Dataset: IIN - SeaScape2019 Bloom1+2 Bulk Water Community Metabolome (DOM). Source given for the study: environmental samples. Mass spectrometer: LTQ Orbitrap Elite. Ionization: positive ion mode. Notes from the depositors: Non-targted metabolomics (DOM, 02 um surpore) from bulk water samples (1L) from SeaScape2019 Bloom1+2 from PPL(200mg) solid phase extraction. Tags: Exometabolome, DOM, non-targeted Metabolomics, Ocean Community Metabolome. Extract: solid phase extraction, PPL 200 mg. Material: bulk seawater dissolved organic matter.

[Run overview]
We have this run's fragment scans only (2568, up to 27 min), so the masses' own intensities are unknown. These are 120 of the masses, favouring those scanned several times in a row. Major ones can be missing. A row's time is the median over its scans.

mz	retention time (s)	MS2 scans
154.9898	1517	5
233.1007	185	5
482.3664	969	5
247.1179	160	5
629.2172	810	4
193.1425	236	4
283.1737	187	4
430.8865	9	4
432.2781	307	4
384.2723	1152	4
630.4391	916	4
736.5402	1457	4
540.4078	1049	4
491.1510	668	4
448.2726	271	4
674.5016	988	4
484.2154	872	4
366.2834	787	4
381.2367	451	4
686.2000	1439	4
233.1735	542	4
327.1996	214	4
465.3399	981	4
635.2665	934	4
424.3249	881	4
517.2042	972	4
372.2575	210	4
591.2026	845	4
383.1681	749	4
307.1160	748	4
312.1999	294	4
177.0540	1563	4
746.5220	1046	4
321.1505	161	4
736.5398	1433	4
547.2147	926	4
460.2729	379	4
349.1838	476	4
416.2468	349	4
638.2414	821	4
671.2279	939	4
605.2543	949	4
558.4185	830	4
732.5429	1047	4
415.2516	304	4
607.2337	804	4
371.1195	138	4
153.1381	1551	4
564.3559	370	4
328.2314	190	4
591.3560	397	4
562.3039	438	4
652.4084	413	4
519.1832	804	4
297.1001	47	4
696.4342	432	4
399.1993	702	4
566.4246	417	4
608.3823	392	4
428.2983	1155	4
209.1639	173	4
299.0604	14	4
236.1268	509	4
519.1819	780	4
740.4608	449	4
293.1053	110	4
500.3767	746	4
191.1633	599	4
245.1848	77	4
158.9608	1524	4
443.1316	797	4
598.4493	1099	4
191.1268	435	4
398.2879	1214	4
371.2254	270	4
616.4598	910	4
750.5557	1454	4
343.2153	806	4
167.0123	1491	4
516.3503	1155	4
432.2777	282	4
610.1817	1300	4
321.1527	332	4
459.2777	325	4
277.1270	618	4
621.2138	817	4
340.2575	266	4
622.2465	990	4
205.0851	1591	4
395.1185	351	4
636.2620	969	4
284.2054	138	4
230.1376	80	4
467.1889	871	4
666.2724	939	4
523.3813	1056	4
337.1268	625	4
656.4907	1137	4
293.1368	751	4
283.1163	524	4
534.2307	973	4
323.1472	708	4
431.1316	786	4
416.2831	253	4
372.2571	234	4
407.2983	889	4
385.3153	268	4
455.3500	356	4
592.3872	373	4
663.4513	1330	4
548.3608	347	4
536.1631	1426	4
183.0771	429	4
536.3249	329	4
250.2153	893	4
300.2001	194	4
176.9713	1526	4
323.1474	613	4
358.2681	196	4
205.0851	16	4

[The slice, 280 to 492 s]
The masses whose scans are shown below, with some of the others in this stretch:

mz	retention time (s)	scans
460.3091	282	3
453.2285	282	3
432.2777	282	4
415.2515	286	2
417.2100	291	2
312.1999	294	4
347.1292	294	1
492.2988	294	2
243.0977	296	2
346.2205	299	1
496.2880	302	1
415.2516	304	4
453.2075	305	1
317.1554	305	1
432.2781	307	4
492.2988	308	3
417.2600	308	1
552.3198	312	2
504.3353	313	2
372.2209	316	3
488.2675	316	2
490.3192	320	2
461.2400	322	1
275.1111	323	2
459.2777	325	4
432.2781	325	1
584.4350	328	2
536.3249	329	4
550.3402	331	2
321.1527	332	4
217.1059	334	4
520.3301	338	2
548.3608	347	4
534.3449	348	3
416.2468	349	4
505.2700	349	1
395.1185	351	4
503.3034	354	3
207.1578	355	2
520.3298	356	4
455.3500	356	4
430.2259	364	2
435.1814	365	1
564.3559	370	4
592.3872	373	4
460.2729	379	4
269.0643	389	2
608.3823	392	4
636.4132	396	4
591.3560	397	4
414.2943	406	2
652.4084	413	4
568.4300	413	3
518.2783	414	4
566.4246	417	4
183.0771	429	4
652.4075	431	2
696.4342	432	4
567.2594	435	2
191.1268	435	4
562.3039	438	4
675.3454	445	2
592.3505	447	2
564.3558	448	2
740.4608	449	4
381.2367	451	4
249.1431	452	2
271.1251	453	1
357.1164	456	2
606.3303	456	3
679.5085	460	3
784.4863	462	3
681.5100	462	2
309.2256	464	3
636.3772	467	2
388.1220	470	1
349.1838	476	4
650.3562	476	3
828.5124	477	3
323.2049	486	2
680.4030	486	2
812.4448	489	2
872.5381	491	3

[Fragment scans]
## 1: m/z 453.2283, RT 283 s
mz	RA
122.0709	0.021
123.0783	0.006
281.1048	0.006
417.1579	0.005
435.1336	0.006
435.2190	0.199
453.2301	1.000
Losses from the precursor: H2O to 435.2190. Small ions: 122.0709 C6H8N3+. Candidate ion formulas, none certain: C25H30FN4O3+, score 0.10.

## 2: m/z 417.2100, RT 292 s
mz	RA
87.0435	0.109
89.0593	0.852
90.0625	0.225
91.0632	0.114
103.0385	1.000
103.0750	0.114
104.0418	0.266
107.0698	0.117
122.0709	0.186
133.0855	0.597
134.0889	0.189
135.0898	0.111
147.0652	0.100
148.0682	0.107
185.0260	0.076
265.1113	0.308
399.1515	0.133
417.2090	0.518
Small ions: 133.0855 C6H13O3+, 122.0709 C6H8N3+, 107.0698 C4H11O3+, 103.0750 C5H11O2+, 103.0385 C4H7O3+, 89.0593 C4H9O2+, 87.0435 C4H7O2+. Possible markers: 133.0855 (polyethylene glycol unit), 89.0593 (polyethylene glycol unit).

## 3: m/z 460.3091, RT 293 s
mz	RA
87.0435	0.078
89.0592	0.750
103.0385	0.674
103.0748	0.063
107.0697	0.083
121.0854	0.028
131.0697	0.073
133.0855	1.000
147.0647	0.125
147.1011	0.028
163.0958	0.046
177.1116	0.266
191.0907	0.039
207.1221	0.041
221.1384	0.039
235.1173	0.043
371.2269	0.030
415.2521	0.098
Tentatively PEG-10EO, CCOCCOCCOCCOCCOCCOCCOCCOCCOCCO (C20H42O10, [M+NH4]+). Confidence 0.52.
Annotated peaks:
m/z 87.0435 C4H7O2+
m/z 89.0592 C4H9O2+
m/z 103.0385 C4H7O3+
m/z 103.0748 C5H11O2+
m/z 107.0697 C4H11O3+
m/z 131.0697 C6H11O3+
m/z 133.0855 C6H13O3+
m/z 147.0647 C6H11O4+
m/z 163.0958 C7H15O4+
m/z 177.1116 C8H17O4+
m/z 207.1221 C9H19O5+
m/z 235.1173 C10H19O6+
m/z 415.2521 C18H39O10+ (loss of C2H7N)
Ranked candidates for C20H42O10 [M+NH4]+:
PEG-10EO, CCOCCOCCOCCOCCOCCOCCOCCOCCOCCO, p=0.52
other, p=0.48

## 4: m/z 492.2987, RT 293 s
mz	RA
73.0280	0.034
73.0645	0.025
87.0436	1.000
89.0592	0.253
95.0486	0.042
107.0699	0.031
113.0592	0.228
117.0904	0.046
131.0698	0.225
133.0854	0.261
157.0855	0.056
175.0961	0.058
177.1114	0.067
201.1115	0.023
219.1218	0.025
Tentatively OCCOCCOCCOCCOCCOOCCOCCOCCOCCOCCO or a related isomer (C20H42O12, [M+NH4]+). Confidence 0.52. Class: Organooxygen compounds.
Annotated peaks:
m/z 87.0436 C4H7O2+
m/z 89.0592 C4H9O2+
m/z 95.0486 C6H7O+
m/z 113.0592 C6H9O2+
m/z 117.0904 C6H13O2+
m/z 131.0698 C6H11O3+
m/z 133.0854 C6H13O3+
m/z 157.0855 C8H13O3+
m/z 175.0961 C8H15O4+
m/z 177.1114 C8H17O4+
Ranked candidates for C20H42O12 [M+NH4]+:
OCCOCCOCCOCCOCCOOCCOCCOCCOCCOCCO, p=0.20
other, p=0.80

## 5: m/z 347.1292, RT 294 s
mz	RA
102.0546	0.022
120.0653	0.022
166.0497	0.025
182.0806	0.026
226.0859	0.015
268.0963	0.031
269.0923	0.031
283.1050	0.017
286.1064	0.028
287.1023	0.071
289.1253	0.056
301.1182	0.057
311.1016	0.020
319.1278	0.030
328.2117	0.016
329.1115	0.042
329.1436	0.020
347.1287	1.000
Probably not a sample metabolite as such: calcium adduct ion, CaC13H27N2O4S+. Confidence 0.54.

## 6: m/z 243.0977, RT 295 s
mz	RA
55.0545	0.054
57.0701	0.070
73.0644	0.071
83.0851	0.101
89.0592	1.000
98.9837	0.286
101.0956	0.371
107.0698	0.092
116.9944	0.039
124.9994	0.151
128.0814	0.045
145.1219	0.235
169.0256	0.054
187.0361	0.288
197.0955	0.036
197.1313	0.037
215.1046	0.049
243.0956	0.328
Tentatively 2-(2-butoxyethoxy)ethyl dihydrogen phosphate, CCCCOCCOCCOP(=O)(O)O (C8H19O6P, [M+H]+). Confidence 0.67. Class: Organic phosphoric acids and derivatives.
Annotated peaks:
m/z 55.0545 C4H7+
m/z 57.0701 C4H9+
m/z 73.0644 C4H9O+
m/z 83.0851 C6H11+
m/z 89.0592 C4H9O2+
m/z 98.9837 H4O4P+
m/z 101.0956 C6H13O+
m/z 107.0698 C4H11O3+
m/z 124.9994 C2H6O4P+
m/z 145.1219 C8H17O2+ (loss of H3PO4)
m/z 169.0256 C4H10O5P+ (loss of C4H10O)
m/z 187.0361 C4H12O6P+ (loss of C4H8)
m/z 243.0956 precursor
Ranked candidates for C8H19O6P [M+H]+:
2-(2-butoxyethoxy)ethyl dihydrogen phosphate, CCCCOCCOCCOP(=O)(O)O, p=0.67
other, p=0.33

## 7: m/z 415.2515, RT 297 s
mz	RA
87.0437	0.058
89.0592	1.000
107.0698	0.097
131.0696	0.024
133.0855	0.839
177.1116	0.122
[M+H]+ of C18H38O10: Nonaethylene glycol, OCCOCCOCCOCCOCCOCCOCCOCCOCCO. Confidence 0.92. Class: Organooxygen compounds.
Annotated peaks:
m/z 87.0437 C4H7O2+
m/z 89.0592 C4H9O2+ (piece *CCOCCO)
m/z 107.0698 C4H11O3+ (piece *OCCOCCO)
m/z 133.0855 C6H13O3+ (piece *CCOCCOCCO)
m/z 177.1116 C8H17O4+ (piece *CCOCCOCCOCCO)
Ranked candidates for C18H38O10 [M+H]+:
Nonaethylene glycol, OCCOCCOCCOCCOCCOCCOCCOCCOCCO, p=0.92
other, p=0.08

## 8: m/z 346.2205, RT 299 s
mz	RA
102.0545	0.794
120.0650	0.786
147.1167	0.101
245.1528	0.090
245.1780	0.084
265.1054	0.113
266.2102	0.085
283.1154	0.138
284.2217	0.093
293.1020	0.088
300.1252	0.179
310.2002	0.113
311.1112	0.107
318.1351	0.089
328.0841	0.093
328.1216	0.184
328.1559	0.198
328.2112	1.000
Ion C17H32NO6+, likely [M+H]+ of C17H31NO6; structure open. Confidence 0.76.
Annotated peaks:
m/z 102.0545 C4H8NO2+
m/z 120.0650 C4H10NO3+
m/z 147.1167 C11H15+
m/z 245.1528 C16H21O2+
m/z 266.2102 C16H28NO2+ (loss of CH4O4)
m/z 284.2217 C16H30NO3+ (loss of CH2O3)
m/z 310.2002 C17H28NO4+ (loss of 2 H2O)
m/z 328.2112 C17H30NO5+ (loss of H2O)

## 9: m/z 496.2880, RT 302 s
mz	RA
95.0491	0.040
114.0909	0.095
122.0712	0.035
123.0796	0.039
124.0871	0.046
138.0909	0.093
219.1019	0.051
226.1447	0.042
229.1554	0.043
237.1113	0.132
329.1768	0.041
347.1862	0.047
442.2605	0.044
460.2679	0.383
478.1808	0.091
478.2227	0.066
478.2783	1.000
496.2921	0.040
Ion C26H42NO8+, likely [M+H]+ of C26H41NO8; structure open. Confidence 0.83.
Annotated peaks:
m/z 114.0909 C6H12NO+
m/z 138.0909 C8H12NO+
m/z 237.1113 C13H17O4+
m/z 460.2679 C26H38NO6+ (loss of 2 H2O)
m/z 478.2783 C26H40NO7+ (loss of H2O)
m/z 496.2921 precursor

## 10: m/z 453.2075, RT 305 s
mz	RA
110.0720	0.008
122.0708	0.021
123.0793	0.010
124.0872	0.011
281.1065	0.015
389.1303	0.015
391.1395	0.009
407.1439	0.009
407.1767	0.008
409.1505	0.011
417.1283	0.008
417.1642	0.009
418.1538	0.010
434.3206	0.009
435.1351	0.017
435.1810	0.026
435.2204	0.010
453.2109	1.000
Appears at about the same time as scan 7, and together they fit one molecule, C18H38O10, as [M+H]+ there and [M+K]+ here. The ion is then C18H38KO10+.

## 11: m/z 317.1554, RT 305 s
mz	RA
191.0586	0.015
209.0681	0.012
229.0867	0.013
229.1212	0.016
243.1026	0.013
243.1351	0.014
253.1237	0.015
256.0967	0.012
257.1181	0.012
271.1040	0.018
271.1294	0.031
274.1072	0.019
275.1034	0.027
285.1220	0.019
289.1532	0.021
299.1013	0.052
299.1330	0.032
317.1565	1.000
Probably not a sample metabolite as such: calcium adduct ion, CaC13H29N2O2S+. Confidence 0.54.

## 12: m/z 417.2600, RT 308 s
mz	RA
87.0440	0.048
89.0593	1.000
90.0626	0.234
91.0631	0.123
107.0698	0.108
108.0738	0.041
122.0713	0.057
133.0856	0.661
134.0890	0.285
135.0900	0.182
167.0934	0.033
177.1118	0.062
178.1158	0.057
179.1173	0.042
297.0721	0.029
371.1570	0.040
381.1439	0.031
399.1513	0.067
Small ions: 133.0856 C6H13O3+, 122.0713 C6H8N3+, 107.0698 C4H11O3+, 89.0593 C4H9O2+. Possible markers: 133.0856 (polyethylene glycol unit), 89.0593 (polyethylene glycol unit). Candidate ion formulas, none certain: C25H37O5+, score 0.11.

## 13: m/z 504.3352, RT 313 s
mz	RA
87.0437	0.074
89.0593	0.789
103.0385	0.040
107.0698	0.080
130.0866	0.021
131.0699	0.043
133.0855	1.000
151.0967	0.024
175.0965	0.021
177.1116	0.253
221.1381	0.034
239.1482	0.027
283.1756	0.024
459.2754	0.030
Tentatively CCOCCOCCOCCOCCOCCOCCOCCOCCOCCOCCO (C22H46O11, [M+NH4]+). Confidence 0.64.
Annotated peaks:
m/z 87.0437 C4H7O2+
m/z 89.0593 C4H9O2+
m/z 107.0698 C4H11O3+
m/z 131.0699 C6H11O3+
m/z 133.0855 C6H13O3+
m/z 177.1116 C8H17O4+
Ranked candidates for C22H46O11 [M+NH4]+:
CCOCCOCCOCCOCCOCCOCCOCCOCCOCCOCCO, p=0.64
OCCOCCOCCOCCOCCCCOCCOCCOCCOCCOCCO, p=0.03
other, p=0.33

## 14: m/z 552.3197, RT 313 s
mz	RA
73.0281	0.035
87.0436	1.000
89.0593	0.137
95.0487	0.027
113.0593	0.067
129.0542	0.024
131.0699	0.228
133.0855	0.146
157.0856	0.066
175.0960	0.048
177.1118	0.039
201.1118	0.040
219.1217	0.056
Small ions: 157.0856 C8H13O3+, 133.0855 C6H13O3+, 131.0699 C6H11O3+, 113.0593 C6H9O2+, 89.0593 C4H9O2+, 87.0436 C4H7O2+. Candidate ion formulas, none certain: C26H52NO7P2+, score 0.17.

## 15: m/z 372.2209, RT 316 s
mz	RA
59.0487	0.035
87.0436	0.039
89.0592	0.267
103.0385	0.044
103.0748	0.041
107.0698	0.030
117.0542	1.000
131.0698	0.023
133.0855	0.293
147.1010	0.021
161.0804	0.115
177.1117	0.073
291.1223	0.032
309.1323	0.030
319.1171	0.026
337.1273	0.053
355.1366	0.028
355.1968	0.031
Likely COC(=O)COCCOCCOCCOCCOCCOCCO (C15H30O9, [M+NH4]+). Confidence 0.73.
Annotated peaks:
m/z 89.0592 C4H9O2+ (piece *CCOCCO)
m/z 103.0385 C4H7O3+
m/z 103.0748 C5H11O2+
m/z 117.0542 C5H9O3+
m/z 133.0855 C6H13O3+ (piece *CCOCCOCCO)
m/z 161.0804 C7H13O4+
m/z 177.1117 C8H17O4+ (piece *CCOCCOCCOCCO)
Ranked candidates for C15H30O9 [M+NH4]+:
COC(=O)COCCOCCOCCOCCOCCOCCO, p=0.73
O=C(O)CCOCCOCCOCCOCCOCCOCCO, p=0.05
other, p=0.22

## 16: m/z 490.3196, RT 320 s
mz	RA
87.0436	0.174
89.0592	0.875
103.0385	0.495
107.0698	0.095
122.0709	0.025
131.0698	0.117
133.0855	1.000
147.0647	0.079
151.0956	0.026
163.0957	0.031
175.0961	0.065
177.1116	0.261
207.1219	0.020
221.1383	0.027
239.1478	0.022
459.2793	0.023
Tentatively COCCOCCOCCOCCOCCOCCOCCOCCOCCOCCO (C21H44O11, [M+NH4]+). Confidence 0.53.
Annotated peaks:
m/z 87.0436 C4H7O2+
m/z 89.0592 C4H9O2+
m/z 103.0385 C4H7O3+
m/z 107.0698 C4H11O3+
m/z 131.0698 C6H11O3+
m/z 133.0855 C6H13O3+
m/z 147.0647 C6H11O4+
m/z 175.0961 C8H15O4+
m/z 177.1116 C8H17O4+
Ranked candidates for C21H44O11 [M+NH4]+:
COCCOCCOCCOCCOCCOCCOCCOCCOCCOCCO, p=0.53
other, p=0.47

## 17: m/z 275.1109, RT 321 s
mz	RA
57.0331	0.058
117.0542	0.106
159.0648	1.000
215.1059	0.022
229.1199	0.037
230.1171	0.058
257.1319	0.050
Best ion formula, uncertain: C12H19O7+. Confidence 0.61.
Annotated peaks:
m/z 57.0331 C3H5O+
m/z 117.0542 C5H9O3+
m/z 159.0648 C7H11O4+
Ranked candidates for C12H18O7 [M+H]+:
2,3-diacetyloxypropyl 4-oxopentanoate, CC(=O)CCC(=O)OCC(COC(C)=O)OC(C)=O, p=0.20
CC(=O)CCC(=O)OC(COC(C)=O)COC(C)=O (in silico), p=0.09
other, p=0.71

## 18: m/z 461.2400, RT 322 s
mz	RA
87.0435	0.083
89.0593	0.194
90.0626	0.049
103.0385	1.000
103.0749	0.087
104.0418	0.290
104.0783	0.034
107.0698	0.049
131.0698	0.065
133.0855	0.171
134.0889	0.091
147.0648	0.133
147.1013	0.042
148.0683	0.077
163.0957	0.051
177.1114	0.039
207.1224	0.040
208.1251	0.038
Small ions: 147.0648 C6H11O4+, 133.0855 C6H13O3+, 131.0698 C6H11O3+, 103.0749 C5H11O2+, 103.0385 C4H7O3+, 89.0593 C4H9O2+, 87.0435 C4H7O2+. Possible markers: 133.0855 (polyethylene glycol unit), 89.0593 (polyethylene glycol unit).

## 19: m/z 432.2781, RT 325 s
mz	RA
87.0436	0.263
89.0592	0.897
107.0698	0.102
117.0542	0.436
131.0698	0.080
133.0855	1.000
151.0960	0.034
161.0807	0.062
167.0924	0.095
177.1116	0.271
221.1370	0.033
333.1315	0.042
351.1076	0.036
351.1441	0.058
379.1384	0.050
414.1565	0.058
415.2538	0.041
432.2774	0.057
Likely Nonaethylene glycol, OCCOCCOCCOCCOCCOCCOCCOCCOCCO (C18H38O10, [M+NH4]+). Confidence 0.84.
Annotated peaks:
m/z 87.0436 C4H7O2+
m/z 89.0592 C4H9O2+ (piece *CCOCCO)
m/z 107.0698 C4H11O3+ (piece *OCCOCCO)
m/z 117.0542 C5H9O3+
m/z 131.0698 C6H11O3+
m/z 133.0855 C6H13O3+ (piece *CCOCCOCCO)
m/z 161.0807 C7H13O4+
m/z 177.1116 C8H17O4+ (piece *CCOCCOCCOCCO)
m/z 415.2538 C18H39O10+ (loss of NH3)
m/z 432.2774 precursor
Ranked candidates for C18H38O10 [M+NH4]+:
Nonaethylene glycol, OCCOCCOCCOCCOCCOCCOCCOCCOCCO, p=0.84
other, p=0.16

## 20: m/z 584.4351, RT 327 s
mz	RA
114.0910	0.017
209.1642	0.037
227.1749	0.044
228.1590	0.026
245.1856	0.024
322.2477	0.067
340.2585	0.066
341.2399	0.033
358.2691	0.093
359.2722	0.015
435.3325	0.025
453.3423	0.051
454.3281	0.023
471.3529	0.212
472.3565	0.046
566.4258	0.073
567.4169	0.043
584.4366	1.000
Likely NCCCCCC(=O)NCCCCCC(=O)NCCCCCC(=O)NCCCCCC(=O)NCCCCCC(=O)O (C30H57N5O6, [M+H]+). Confidence 0.74.
Annotated peaks:
m/z 114.0910 C6H12NO+ (piece *C(=O)CCCCCN)
m/z 209.1642 C12H21N2O+
m/z 227.1749 C12H23N2O2+ (piece *C(=O)CCCCCNC(=O)CCCCCN)
m/z 228.1590 C12H22NO3+ (piece *CCCCCC(=O)NCCCCCC(=O)O)
m/z 245.1856 C12H25N2O3+ (piece *NCCCCCC(=O)NCCCCCC(=O)O)
m/z 322.2477 C18H32N3O2+
m/z 340.2585 C18H34N3O3+ (piece *C(=O)CCCCCNC(=O)CCCCCNC(=O)CCCCCN)
m/z 341.2399 C16H31N5O3+•
m/z 358.2691 C18H36N3O4+ (piece *NCCCCCC(=O)NCCCCCC(=O)NCCCCCC(=O)O)
m/z 435.3325 C24H43N4O3+
m/z 453.3423 C24H45N4O4+ (piece *C(=O)CCCCCNC(=O)CCCCCNC(=O)CCCCCNC(=O)CCCCCN)
m/z 471.3529 C24H47N4O5+ (piece *NCCCCCC(=O)NCCCCCC(=O)NCCCCCC(=O)NCCCCCC(=O)O)
m/z 566.4258 C30H56N5O5+ (loss of H2O)
m/z 584.4366 precursor
Ranked candidates for C30H57N5O6 [M+H]+:
NCCCCCC(=O)NCCCCCC(=O)NCCCCCC(=O)NCCCCCC(=O)NCCCCCC(=O)O, p=0.74
other, p=0.26

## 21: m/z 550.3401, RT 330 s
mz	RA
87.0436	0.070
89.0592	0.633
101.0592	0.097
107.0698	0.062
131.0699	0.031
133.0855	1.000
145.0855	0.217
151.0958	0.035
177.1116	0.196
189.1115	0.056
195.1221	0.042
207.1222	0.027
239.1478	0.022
Tentatively OCCOCCOCCOCC(COCCOCCO)(COCCOCCO)COCCOCCO or a related isomer (C23H48O13, [M+NH4]+). Confidence 0.52.
Annotated peaks:
m/z 87.0436 C4H7O2+
m/z 89.0592 C4H9O2+
m/z 101.0592 C5H9O2+
m/z 107.0698 C4H11O3+
m/z 133.0855 C6H13O3+
m/z 145.0855 C7H13O3+
m/z 177.1116 C8H17O4+
m/z 189.1115 C9H17O4+
m/z 195.1221 C8H19O5+

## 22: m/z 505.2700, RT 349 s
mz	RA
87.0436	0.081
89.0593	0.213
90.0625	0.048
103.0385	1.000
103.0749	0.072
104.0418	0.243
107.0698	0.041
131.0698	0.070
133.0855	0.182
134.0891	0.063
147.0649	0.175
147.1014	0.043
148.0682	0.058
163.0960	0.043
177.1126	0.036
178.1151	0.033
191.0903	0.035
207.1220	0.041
Small ions: 147.0649 C6H11O4+, 133.0855 C6H13O3+, 131.0698 C6H11O3+, 103.0749 C5H11O2+, 103.0385 C4H7O3+, 89.0593 C4H9O2+, 87.0436 C4H7O2+. Possible markers: 133.0855 (polyethylene glycol unit), 89.0593 (polyethylene glycol unit).

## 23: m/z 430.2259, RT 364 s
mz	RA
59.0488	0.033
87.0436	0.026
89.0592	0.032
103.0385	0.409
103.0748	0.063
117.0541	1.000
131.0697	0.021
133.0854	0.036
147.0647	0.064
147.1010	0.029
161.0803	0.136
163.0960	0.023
Likely COC(=O)COCCOCCOCCOCCOCCOCCOCC(=O)O (C17H32O11, [M+NH4]+). Confidence 0.74.
Annotated peaks:
m/z 103.0385 C4H7O3+
m/z 103.0748 C5H11O2+
m/z 117.0541 C5H9O3+ (piece *CCOCC(=O)OC)
m/z 147.0647 C6H11O4+
m/z 161.0803 C7H13O4+ (piece *CCOCCOCC(=O)OC)
Ranked candidates for C17H32O11 [M+NH4]+:
COC(=O)COCCOCCOCCOCCOCCOCCOCC(=O)O, p=0.74
other, p=0.26

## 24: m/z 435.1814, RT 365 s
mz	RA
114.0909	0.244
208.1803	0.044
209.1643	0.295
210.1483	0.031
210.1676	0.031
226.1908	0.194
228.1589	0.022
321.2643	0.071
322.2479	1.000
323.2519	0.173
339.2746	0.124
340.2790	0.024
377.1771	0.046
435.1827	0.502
Elutes with scan 23, and the two masses fit one molecule, C17H32O11, as [M+NH4]+ there and [M+Na]+ here. The ion is then C17H32NaO11+.

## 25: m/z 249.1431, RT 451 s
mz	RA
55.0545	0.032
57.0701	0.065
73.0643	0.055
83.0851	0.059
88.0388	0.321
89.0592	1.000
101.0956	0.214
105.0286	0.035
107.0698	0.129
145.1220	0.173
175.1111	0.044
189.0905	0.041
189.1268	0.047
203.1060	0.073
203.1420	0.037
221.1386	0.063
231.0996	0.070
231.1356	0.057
Ion C10H21N2O5+, likely [M+H]+ of C10H20N2O5; structure open. Confidence 0.82.
Annotated peaks:
m/z 57.0701 C4H9+
m/z 73.0643 C4H9O+
m/z 83.0851 C6H11+
m/z 88.0388 C3H6NO2+
m/z 89.0592 C4H9O2+
m/z 101.0956 C6H13O+
m/z 107.0698 C4H11O3+
m/z 145.1220 C8H17O2+

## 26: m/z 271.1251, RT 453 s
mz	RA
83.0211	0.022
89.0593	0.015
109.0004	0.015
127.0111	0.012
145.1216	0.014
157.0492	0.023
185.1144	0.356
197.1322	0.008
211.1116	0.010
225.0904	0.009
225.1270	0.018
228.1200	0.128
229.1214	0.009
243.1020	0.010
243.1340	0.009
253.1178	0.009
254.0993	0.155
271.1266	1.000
Elutes with scan 25, and the two masses fit one molecule, C10H20N2O5, as [M+H]+ there and [M+Na]+ here. The ion is then C10H20N2NaO5+.
Annotated peaks:
m/z 89.0593 C4H9O2+
m/z 109.0004 C2H2N2NaO2+
m/z 145.1216 C8H17O2+
m/z 157.0492 C7H9O4+
m/z 185.1144 C8H18NaO3+ (loss of C2H2N2O2)
m/z 228.1200 C9H19NNaO4+ (loss of HNCO)
m/z 254.0993 C10H17NNaO5+ (loss of NH3)
m/z 271.1266 precursor
Ranked candidates for C10H20N2O5 [M+Na]+:
CCCCOCCOCCOC(=O)NC(N)=O (in silico), p=0.19
other, p=0.81

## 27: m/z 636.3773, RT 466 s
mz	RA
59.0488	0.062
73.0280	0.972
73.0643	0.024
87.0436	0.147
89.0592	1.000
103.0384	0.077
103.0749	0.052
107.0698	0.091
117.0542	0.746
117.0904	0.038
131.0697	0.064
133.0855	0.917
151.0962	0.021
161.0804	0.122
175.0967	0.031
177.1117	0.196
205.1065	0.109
Ion C27H58NO15+, likely [M+NH4]+ of C27H54O15; structure open. Confidence 0.97. Class: Carboxylic acids and derivatives.
Annotated peaks:
m/z 59.0488 C3H7O+
m/z 73.0280 C3H5O2+
m/z 87.0436 C4H7O2+
m/z 89.0592 C4H9O2+
m/z 103.0384 C4H7O3+
m/z 103.0749 C5H11O2+
m/z 107.0698 C4H11O3+
m/z 117.0542 C5H9O3+
m/z 131.0697 C6H11O3+
m/z 133.0855 C6H13O3+
m/z 161.0804 C7H13O4+
m/z 177.1117 C8H17O4+
m/z 205.1065 C9H17O5+
Ranked candidates for C27H54O15 [M+NH4]+:
O=C(O)CCOCCOCCOCCOCCOCCOCCOCCOCCOCCOCCOCCOCCO, p=0.16
O=COCCOCCOCCOCCOCCOCCOCCOCCOCCOCCOCCOCCOCCO (in silico), p=0.11
COC(=O)COCCOCCOCCOCCOCCOCCOCCOCCOCCOCCOCCOCCO, p=0.07
other, p=0.66

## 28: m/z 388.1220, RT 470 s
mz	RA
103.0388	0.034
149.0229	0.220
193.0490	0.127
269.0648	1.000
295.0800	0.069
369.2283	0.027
Ion C16H22NO10+, likely [M+NH4]+ of C16H18O10; structure open. Confidence 0.97.
Annotated peaks:
m/z 149.0229 C8H5O3+
m/z 193.0490 C10H9O4+
m/z 269.0648 C12H13O7+
m/z 295.0800 C14H15O7+ (loss of C2H7NO3)

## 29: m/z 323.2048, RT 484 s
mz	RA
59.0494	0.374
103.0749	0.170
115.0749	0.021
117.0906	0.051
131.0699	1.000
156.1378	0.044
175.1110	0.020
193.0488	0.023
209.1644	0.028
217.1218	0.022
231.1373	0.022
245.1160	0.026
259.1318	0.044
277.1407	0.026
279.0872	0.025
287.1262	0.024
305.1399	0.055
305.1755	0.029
Ion C15H31O7+, likely [M+H]+ of C15H30O7; structure open. Confidence 0.94. Class: Organooxygen compounds.
Annotated peaks:
m/z 59.0494 C3H7O+
m/z 103.0749 C5H11O2+
m/z 117.0906 C6H13O2+
m/z 131.0699 C6H11O3+
Ranked candidates for C15H30O7 [M+H]+:
CC(O)COC(C)COC(C)COC(C)COC(C)C(=O)O (in silico), p=0.16
CC(O)COC(C)COC(C)COC(C)COCCC(=O)O, p=0.03
other, p=0.81

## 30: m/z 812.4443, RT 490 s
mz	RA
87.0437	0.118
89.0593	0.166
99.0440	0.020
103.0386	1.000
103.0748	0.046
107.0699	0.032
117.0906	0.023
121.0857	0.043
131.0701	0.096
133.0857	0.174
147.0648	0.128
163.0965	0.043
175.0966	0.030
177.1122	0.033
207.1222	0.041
Small ions: 147.0648 C6H11O4+, 133.0857 C6H13O3+, 131.0701 C6H11O3+, 103.0386 C4H7O3+, 89.0593 C4H9O2+, 87.0437 C4H7O2+. Possible markers: 133.0857 (polyethylene glycol unit), 89.0593 (polyethylene glycol unit).

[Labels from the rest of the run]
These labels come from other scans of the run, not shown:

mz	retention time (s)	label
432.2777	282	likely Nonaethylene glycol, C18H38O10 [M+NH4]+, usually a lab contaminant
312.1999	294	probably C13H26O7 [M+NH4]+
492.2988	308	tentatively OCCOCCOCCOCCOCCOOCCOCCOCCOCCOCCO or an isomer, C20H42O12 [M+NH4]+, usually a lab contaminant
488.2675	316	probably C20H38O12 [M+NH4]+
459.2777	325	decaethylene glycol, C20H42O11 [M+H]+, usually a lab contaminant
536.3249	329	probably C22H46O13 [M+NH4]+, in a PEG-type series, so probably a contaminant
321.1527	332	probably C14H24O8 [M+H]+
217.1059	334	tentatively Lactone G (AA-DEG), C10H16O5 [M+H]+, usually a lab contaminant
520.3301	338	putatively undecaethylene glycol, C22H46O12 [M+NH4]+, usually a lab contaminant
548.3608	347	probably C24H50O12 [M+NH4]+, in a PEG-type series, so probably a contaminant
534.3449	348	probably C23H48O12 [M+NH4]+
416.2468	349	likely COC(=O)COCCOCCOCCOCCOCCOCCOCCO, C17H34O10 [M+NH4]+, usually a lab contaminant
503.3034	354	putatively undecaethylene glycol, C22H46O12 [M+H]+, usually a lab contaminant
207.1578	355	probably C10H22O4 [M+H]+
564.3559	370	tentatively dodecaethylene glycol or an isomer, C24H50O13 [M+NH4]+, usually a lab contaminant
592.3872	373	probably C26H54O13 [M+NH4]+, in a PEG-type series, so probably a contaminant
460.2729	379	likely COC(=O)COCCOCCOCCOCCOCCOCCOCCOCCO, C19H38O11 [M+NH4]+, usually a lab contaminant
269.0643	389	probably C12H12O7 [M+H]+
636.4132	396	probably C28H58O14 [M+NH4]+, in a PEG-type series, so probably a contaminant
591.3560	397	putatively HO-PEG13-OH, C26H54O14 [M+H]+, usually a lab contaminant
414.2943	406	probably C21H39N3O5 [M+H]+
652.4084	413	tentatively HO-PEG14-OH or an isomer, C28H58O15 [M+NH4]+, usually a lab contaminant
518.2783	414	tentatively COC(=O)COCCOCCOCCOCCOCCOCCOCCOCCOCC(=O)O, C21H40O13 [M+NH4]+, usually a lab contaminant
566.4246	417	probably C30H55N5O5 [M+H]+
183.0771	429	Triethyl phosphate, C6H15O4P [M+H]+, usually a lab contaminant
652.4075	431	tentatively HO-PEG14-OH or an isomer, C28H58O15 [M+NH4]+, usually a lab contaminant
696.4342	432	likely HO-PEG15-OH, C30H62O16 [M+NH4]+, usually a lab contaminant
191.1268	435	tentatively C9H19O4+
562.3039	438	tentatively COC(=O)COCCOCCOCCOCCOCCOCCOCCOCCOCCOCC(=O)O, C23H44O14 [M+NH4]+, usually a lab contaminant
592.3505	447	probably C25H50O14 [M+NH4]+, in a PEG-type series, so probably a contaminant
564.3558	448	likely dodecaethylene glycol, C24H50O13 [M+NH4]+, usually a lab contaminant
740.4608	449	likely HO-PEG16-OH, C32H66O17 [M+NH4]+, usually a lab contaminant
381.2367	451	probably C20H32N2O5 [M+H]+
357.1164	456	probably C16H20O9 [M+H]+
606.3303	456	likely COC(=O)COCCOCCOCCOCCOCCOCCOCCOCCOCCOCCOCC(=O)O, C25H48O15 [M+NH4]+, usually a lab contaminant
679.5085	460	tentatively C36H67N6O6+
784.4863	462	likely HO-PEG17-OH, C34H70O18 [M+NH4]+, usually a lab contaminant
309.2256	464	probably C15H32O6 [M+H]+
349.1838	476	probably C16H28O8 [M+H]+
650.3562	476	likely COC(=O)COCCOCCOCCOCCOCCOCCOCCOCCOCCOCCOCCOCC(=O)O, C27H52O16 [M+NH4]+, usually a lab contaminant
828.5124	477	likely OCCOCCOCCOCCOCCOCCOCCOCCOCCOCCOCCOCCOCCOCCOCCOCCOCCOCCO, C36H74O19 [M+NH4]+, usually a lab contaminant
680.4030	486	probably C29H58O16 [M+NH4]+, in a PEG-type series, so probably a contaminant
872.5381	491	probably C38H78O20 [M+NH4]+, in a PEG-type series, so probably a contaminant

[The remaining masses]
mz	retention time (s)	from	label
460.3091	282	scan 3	tentatively PEG-10EO, C20H42O10 [M+NH4]+, usually a lab contaminant
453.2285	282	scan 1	unknown
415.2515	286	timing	probably [M+H]+ of the molecule that gives 432.2777 (likely Nonaethylene glycol), usually a lab contaminant
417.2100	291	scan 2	unknown
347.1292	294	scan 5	probably a calcium adduct ion
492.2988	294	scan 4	tentatively OCCOCCOCCOCCOCCOOCCOCCOCCOCCOCCO or an isomer, C20H42O12 [M+NH4]+, usually a lab contaminant
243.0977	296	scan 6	tentatively 2-(2-butoxyethoxy)ethyl dihydrogen phosphate, C8H19O6P [M+H]+, usually a lab contaminant
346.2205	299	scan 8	probably C17H31NO6 [M+H]+
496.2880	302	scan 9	probably C26H41NO8 [M+H]+
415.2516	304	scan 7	Nonaethylene glycol, C18H38O10 [M+H]+, usually a lab contaminant
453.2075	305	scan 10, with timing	probably [M+K]+ of the molecule that gives 415.2516 (Nonaethylene glycol), usually a lab contaminant
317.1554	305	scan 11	probably a calcium adduct ion
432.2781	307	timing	probably [M+NH4]+ of the molecule that gives 415.2516 (Nonaethylene glycol), usually a lab contaminant
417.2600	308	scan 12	unknown
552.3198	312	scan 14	unknown
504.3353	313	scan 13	tentatively CCOCCOCCOCCOCCOCCOCCOCCOCCOCCOCCO, C22H46O11 [M+NH4]+, usually a lab contaminant
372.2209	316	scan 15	likely COC(=O)COCCOCCOCCOCCOCCOCCO, C15H30O9 [M+NH4]+, usually a lab contaminant
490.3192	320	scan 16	tentatively COCCOCCOCCOCCOCCOCCOCCOCCOCCOCCO, C21H44O11 [M+NH4]+, usually a lab contaminant
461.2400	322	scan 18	unknown
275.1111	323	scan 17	tentatively C12H19O7+
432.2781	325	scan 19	likely Nonaethylene glycol, C18H38O10 [M+NH4]+, usually a lab contaminant
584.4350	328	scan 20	likely NCCCCCC(=O)NCCCCCC(=O)NCCCCCC(=O)NCCCCCC(=O)NCCCCCC(=O)O, C30H57N5O6 [M+H]+, usually a lab contaminant
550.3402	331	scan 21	tentatively OCCOCCOCCOCC(COCCOCCO)(COCCOCCO)COCCOCCO or an isomer, C23H48O13 [M+NH4]+, usually a lab contaminant
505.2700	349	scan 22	unknown
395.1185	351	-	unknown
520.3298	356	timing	probably [M+NH4]+ of the molecule that gives 503.3034 (putatively undecaethylene glycol), usually a lab contaminant
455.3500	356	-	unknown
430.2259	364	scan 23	likely COC(=O)COCCOCCOCCOCCOCCOCCOCC(=O)O, C17H32O11 [M+NH4]+, usually a lab contaminant
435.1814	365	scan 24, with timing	probably [M+Na]+ of the molecule that gives 430.2259 (likely COC(=O)COCCOCCOCCOCCOCCOCCOCC(=O)O), usually a lab contaminant
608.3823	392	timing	probably [M+NH4]+ of the molecule that gives 591.3560 (putatively HO-PEG13-OH), usually a lab contaminant
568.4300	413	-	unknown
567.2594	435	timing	probably [M+Na]+ of the molecule that gives 562.3039 (tentatively COC(=O)COCCOCCOCCOCCOCCOCCOCCOCCOCCOCC(=O)O), usually a lab contaminant
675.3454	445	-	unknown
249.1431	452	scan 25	probably C10H20N2O5 [M+H]+
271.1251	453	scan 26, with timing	probably [M+Na]+ of the molecule that gives 249.1431 (C10H20N2O5)
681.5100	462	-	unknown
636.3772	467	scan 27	probably C27H54O15 [M+NH4]+, in a PEG-type series, so probably a contaminant
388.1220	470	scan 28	probably C16H18O10 [M+NH4]+
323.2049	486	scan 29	probably C15H30O7 [M+H]+
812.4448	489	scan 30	unknown

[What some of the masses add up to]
- At 282 s, 2 masses probably come from one molecule, likely Nonaethylene glycol (C18H38O10), usually a lab contaminant: 432.2777 [M+NH4]+ and 415.2515 [M+H]+.
- At 304 s, 3 masses probably come from one molecule, Nonaethylene glycol (C18H38O10), usually a lab contaminant: 415.2516 [M+H]+, 432.2781 [M+NH4]+ and 453.2075 [M+K]+.
- At 354 s, 2 masses probably come from one molecule, putatively undecaethylene glycol (C22H46O12), usually a lab contaminant: 503.3034 [M+H]+ and 520.3298 [M+NH4]+.
- At 364 s, 2 masses probably come from one molecule, likely COC(=O)COCCOCCOCCOCCOCCOCCOCC(=O)O (C17H32O11), usually a lab contaminant: 430.2259 [M+NH4]+ and 435.1814 [M+Na]+.
- At 397 s, 2 masses probably come from one molecule, putatively HO-PEG13-OH (C26H54O14), usually a lab contaminant: 591.3560 [M+H]+ and 608.3823 [M+NH4]+.
- At 438 s, 2 masses probably come from one molecule, tentatively COC(=O)COCCOCCOCCOCCOCCOCCOCCOCCOCCOCC(=O)O (C23H44O14), usually a lab contaminant: 562.3039 [M+NH4]+ and 567.2594 [M+Na]+.
- At 452 s, 2 masses probably come from one molecule, C10H20N2O5: 249.1431 [M+H]+ and 271.1251 [M+Na]+.